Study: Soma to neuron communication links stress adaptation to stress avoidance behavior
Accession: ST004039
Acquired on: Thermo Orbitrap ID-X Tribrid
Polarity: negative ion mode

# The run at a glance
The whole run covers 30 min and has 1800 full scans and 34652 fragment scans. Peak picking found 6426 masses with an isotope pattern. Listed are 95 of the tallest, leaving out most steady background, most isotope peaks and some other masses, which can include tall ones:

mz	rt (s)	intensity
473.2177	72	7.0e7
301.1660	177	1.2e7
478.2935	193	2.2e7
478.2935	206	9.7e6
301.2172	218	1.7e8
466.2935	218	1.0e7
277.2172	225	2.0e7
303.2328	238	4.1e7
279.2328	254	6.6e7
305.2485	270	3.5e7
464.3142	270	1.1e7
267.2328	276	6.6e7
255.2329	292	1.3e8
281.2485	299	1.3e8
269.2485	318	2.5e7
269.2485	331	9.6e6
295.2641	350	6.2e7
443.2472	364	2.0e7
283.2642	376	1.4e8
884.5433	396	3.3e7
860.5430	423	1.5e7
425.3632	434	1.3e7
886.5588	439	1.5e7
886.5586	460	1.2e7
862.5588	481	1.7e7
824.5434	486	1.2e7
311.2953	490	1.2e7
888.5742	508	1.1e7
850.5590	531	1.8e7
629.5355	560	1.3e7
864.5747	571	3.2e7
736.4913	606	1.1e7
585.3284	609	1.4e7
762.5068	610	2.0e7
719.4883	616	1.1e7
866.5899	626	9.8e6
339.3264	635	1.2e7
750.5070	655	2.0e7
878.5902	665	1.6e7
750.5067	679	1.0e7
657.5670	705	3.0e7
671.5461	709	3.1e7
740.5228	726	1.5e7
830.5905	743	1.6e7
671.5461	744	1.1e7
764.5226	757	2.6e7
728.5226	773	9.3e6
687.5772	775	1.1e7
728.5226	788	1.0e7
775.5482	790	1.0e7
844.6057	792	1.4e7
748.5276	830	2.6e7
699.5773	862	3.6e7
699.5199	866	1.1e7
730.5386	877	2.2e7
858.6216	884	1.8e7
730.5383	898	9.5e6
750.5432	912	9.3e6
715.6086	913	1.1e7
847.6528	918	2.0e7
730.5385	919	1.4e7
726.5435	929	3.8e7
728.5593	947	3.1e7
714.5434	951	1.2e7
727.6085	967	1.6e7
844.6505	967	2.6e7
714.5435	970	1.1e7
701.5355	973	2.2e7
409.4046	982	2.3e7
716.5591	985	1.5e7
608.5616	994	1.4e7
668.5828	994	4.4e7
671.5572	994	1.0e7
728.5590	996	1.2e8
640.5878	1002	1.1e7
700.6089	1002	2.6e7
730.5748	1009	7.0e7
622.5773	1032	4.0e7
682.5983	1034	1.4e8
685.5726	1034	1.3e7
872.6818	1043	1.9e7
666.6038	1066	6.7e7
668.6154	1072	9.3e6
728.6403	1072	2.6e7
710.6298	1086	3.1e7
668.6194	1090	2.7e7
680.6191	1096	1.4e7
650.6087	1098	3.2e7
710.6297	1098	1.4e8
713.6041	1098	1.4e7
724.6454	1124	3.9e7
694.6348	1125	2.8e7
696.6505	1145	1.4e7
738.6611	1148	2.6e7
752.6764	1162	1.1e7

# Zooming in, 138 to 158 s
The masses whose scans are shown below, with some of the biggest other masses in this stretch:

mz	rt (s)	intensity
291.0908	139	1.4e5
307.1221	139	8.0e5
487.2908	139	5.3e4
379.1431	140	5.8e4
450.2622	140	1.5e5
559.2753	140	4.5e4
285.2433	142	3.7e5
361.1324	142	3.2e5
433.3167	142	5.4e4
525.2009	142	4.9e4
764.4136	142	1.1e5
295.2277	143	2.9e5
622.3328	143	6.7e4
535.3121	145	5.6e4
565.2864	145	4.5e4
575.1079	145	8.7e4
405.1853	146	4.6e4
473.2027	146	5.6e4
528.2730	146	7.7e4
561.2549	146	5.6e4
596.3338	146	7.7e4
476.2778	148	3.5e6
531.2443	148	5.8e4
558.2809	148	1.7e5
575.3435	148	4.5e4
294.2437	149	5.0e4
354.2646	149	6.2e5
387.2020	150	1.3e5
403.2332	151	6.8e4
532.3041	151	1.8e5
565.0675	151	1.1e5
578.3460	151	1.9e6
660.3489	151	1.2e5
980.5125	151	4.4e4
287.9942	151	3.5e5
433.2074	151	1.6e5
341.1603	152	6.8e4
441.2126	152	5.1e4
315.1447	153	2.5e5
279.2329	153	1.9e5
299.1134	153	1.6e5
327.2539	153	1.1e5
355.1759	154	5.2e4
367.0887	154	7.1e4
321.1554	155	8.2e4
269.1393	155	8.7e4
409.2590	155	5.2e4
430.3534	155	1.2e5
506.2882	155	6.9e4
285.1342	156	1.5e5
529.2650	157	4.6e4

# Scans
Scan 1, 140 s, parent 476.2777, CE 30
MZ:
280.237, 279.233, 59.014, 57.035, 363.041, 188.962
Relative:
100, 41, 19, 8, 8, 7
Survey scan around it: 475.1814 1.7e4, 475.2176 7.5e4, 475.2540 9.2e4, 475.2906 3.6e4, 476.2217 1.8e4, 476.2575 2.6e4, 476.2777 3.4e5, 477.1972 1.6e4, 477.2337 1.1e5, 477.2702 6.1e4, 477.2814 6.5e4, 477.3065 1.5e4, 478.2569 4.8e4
Ion formula probably C23H43NO7P-.

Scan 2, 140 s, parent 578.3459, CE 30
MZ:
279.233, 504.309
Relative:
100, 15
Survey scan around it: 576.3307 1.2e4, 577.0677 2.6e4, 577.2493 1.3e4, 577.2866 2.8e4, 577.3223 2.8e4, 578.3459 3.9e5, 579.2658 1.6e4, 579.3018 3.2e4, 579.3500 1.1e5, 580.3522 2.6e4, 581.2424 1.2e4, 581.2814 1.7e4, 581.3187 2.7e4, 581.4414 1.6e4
Likely the lipid LPC 18:2 (C26H50NO7P, [M+CH3COO]-).
Peak assignments:
  279.233 C18H31O2-
  504.309 C25H47NO7P- loss of C3H6O2

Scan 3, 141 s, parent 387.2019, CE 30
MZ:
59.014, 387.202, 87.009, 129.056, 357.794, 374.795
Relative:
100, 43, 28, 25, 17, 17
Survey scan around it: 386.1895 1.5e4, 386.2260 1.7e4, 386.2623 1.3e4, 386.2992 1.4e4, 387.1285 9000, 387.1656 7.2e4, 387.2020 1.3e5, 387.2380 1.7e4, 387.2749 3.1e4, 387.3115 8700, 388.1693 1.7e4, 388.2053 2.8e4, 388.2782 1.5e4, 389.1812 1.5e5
The ion is C19H31O8-.
Peak assignments:
  59.014 C2H3O2-
  87.009 C3H3O3-
  129.056 C6H9O3-
  387.202 precursor

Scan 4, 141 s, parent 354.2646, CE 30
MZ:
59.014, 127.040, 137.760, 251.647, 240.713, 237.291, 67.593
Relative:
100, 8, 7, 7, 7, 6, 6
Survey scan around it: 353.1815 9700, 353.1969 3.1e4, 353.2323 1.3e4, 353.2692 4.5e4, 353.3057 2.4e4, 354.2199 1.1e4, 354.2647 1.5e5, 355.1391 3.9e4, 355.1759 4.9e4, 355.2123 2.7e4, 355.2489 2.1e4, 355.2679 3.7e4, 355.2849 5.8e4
Ion formula probably C20H36NO4-.
Peak assignments:
  59.014 C2H3O2-
  127.040 C6H7O3-

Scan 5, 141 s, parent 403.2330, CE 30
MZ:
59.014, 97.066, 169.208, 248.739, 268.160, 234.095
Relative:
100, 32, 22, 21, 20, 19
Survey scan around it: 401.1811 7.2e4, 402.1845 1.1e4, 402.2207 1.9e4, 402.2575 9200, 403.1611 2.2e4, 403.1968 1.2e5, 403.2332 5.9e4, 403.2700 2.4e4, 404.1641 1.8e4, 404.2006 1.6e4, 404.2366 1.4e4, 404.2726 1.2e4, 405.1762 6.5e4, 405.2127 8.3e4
Ion formula probably C20H35O8-. The spectrum may be mixed.
Peak assignments:
  59.014 C2H3O2-
  97.066 C6H9O-

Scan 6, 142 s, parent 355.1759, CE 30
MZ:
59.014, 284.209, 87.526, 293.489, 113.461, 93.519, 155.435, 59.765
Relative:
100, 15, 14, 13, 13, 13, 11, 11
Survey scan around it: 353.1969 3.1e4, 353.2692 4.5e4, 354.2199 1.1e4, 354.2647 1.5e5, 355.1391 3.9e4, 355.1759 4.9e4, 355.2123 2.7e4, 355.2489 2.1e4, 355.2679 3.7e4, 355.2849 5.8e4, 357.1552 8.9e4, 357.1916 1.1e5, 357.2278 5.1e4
Ion formula probably C18H27O7-. This scan alone may not settle the call. The spectrum may be mixed.
Peak assignments:
  59.014 C2H3O2-

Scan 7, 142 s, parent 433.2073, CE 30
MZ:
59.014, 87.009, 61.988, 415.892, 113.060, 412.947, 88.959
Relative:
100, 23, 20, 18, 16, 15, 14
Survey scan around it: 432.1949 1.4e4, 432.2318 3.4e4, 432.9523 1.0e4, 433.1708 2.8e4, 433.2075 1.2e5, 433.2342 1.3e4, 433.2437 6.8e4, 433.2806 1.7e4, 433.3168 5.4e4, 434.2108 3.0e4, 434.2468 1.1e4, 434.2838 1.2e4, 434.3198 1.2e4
Ion formula probably C20H33O10-. This scan alone may not settle the call. The spectrum may be mixed.
Peak assignments:
  59.014 C2H3O2-
  87.009 C3H3O3-
  113.060 C6H9O2-

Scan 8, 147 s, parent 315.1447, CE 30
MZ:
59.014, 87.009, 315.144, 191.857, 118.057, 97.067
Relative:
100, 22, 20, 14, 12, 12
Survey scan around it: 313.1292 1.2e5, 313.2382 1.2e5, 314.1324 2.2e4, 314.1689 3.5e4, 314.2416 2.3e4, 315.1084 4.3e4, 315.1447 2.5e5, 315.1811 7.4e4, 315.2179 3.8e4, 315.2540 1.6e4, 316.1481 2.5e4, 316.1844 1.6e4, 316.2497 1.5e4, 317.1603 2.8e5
Ion formula probably C15H23O7-.
Peak assignments:
  59.014 C2H3O2-
  87.009 C3H3O3-
  315.144 precursor

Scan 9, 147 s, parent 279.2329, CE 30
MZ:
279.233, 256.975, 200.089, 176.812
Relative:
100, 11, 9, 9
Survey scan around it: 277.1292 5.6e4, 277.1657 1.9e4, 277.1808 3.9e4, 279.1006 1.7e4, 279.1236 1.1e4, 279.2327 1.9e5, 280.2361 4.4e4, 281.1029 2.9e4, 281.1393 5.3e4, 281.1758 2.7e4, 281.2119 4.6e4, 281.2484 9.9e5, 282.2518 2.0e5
Ion formula probably C18H31O2-. This scan alone may not settle the call.

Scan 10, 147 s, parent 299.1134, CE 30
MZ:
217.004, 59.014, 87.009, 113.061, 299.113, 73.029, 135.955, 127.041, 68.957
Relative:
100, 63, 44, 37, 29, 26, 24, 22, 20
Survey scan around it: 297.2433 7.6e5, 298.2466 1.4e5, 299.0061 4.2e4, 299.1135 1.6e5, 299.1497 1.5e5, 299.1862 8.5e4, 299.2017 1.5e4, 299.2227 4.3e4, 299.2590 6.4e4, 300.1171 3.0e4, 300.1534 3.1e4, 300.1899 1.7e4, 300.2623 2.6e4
Ion formula probably C14H19O7-. The spectrum may be mixed.
Peak assignments:
  59.014 C2H3O2-
  73.029 C3H5O2-
  87.009 C3H3O3-
  113.061 C6H9O2-
  127.041 C6H7O3-
  299.113 precursor

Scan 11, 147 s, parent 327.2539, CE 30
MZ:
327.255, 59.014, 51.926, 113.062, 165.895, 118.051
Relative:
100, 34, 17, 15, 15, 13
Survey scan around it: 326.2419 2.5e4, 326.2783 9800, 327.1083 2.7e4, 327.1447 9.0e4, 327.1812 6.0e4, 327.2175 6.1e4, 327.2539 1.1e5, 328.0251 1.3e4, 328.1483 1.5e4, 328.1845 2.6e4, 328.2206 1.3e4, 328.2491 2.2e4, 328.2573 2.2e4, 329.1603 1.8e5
The ion is C19H35O4-. This scan alone may not settle the call. The spectrum may be mixed.

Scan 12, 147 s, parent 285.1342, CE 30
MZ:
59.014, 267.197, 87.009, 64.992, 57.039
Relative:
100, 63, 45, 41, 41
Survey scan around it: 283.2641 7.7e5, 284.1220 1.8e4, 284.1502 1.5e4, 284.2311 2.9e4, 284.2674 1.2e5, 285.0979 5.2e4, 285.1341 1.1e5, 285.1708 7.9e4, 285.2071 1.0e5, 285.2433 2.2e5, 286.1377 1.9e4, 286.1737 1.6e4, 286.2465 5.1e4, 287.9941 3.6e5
Ion formula probably C14H21O6-. This scan alone may not settle the call. The spectrum may be mixed.
Possible structures for C14H22O6 [M-H]- (probability):
  2-(3,7-dimethylocta-2,6-dienoxy)-3-hydroxybutanedioic acid, CC(C)=CCCC(C)=CCOC(C(=O)O)C(O)C(=O)O: 0.15
  something else: 0.85
Peak assignments:
  59.014 C2H3O2-
  87.009 C3H3O3-

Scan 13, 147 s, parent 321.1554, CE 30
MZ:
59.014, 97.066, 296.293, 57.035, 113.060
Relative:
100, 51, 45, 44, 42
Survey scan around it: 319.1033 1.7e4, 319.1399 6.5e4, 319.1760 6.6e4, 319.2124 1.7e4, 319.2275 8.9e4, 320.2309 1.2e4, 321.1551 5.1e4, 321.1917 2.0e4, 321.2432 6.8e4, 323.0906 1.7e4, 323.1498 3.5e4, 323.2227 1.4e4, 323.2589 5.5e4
Ion formula probably C14H25O8-. The spectrum may be mixed.
Peak assignments:
  57.035 C3H5O-
  59.014 C2H3O2-
  97.066 C6H9O-
  113.060 C6H9O2-

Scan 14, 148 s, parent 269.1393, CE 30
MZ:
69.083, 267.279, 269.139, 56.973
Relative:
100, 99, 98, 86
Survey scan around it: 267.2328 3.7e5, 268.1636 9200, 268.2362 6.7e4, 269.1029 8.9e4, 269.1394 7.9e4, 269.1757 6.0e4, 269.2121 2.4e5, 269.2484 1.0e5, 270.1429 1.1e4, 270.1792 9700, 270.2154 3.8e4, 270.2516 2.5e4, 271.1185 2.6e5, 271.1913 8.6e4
Ion formula probably C14H21O5-. This scan alone may not settle the call. The spectrum may be mixed.

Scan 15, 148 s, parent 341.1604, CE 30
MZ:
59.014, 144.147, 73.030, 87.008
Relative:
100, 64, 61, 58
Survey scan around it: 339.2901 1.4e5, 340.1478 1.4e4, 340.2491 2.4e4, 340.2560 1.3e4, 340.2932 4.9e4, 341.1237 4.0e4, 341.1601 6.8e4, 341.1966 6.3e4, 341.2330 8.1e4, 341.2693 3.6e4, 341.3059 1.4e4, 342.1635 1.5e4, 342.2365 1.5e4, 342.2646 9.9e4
Ion formula probably C17H25O7-. The spectrum may be mixed.
Peak assignments:
  59.014 C2H3O2-
  73.030 C3H5O2-
  87.008 C3H3O3-

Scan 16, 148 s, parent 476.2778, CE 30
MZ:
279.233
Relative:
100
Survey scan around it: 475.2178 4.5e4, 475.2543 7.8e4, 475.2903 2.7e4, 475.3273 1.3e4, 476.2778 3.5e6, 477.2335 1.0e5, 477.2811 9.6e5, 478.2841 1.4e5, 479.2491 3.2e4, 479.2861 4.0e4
C23H43NO7P-; most likely C23H44NO7P as [M-H]-. No structure assigned. Class: Glycerophospholipids.
Peak assignments:
  279.233 C18H31O2-

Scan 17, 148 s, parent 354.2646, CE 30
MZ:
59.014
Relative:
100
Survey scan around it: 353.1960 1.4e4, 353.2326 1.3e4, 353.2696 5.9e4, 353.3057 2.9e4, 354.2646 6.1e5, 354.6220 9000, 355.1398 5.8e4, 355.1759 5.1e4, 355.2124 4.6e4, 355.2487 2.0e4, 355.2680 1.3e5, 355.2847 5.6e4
The ion is C20H36NO4-.
Peak assignments:
  59.014 C2H3O2-

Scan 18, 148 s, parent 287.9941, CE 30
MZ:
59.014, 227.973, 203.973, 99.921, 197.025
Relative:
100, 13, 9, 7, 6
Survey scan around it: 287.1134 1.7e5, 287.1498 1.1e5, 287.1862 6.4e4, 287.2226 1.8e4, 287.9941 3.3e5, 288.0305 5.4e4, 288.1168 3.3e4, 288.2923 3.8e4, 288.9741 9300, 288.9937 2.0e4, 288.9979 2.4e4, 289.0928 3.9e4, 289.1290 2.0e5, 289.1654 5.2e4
Losses from the precursor: C2H4O2 to 227.973. No formula scored well. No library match.

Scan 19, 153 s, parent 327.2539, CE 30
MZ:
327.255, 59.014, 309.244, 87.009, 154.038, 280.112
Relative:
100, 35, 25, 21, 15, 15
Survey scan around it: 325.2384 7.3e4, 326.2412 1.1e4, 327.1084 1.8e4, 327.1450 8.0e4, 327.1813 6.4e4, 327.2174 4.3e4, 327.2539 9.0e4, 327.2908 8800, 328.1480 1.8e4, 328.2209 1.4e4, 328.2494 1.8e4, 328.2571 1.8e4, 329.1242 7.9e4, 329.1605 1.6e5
The ion is C19H35O4-.
Peak assignments:
  59.014 C2H3O2-
  87.009 C3H3O3-
  309.244 C19H33O3- loss of H2O
  327.255 precursor

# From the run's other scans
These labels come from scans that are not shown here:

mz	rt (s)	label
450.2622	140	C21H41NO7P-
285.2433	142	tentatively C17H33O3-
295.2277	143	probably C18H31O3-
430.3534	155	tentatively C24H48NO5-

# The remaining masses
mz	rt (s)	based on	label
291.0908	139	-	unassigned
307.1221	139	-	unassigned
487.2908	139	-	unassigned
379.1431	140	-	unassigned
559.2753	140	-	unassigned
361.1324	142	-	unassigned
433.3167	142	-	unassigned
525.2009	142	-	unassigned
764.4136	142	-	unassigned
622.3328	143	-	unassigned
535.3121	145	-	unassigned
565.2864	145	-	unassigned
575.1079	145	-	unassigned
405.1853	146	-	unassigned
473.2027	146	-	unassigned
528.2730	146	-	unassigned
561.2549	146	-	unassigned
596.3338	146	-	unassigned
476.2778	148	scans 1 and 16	probably C23H44NO7P [M-H]-
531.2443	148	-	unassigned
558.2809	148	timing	probably [M-H+CH3COONa]- of the molecule that gives 476.2778 (C23H44NO7P)
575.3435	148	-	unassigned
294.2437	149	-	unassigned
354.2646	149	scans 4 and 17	tentatively C20H36NO4-
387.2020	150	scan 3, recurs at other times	C19H31O8- (perhaps background, or a peak's tail)
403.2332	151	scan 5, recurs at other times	tentatively C20H35O8- (the spectrum may be mixed) (perhaps background, or a peak's tail)
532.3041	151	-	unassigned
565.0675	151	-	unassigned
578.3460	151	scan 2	likely LPC 18:2, C26H50NO7P [M+CH3COO]-
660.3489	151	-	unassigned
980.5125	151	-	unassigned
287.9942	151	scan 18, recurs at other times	unassigned (perhaps background, or a peak's tail)
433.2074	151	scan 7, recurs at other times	tentatively C20H33O10- (the spectrum may be mixed) (perhaps background, or a peak's tail)
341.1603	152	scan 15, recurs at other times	tentatively C17H25O7- (the spectrum may be mixed) (perhaps background, or a peak's tail)
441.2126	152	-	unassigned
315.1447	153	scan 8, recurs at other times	tentatively C15H23O7- (perhaps background, or a peak's tail)
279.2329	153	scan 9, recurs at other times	tentatively C18H31O2- (perhaps background, or a peak's tail)
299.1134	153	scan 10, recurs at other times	tentatively C14H19O7- (the spectrum may be mixed) (perhaps background, or a peak's tail)
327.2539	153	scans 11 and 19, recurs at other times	probably C19H35O4- (the spectrum may be mixed) (perhaps background, or a peak's tail)
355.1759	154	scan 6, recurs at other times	tentatively C18H27O7- (the spectrum may be mixed) (perhaps background, or a peak's tail)
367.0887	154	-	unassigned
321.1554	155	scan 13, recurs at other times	tentatively C14H25O8- (the spectrum may be mixed) (perhaps background, or a peak's tail)
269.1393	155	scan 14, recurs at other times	tentatively C14H21O5- (the spectrum may be mixed) (perhaps background, or a peak's tail)
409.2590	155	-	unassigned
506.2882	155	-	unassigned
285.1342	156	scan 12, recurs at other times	tentatively C14H21O6- (the spectrum may be mixed) (perhaps background, or a peak's tail)
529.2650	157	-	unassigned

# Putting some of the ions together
- At 148 s, 2 masses probably come from one molecule, C23H44NO7P: 476.2778 [M-H]- and 558.2809 [M-H+CH3COONa]-.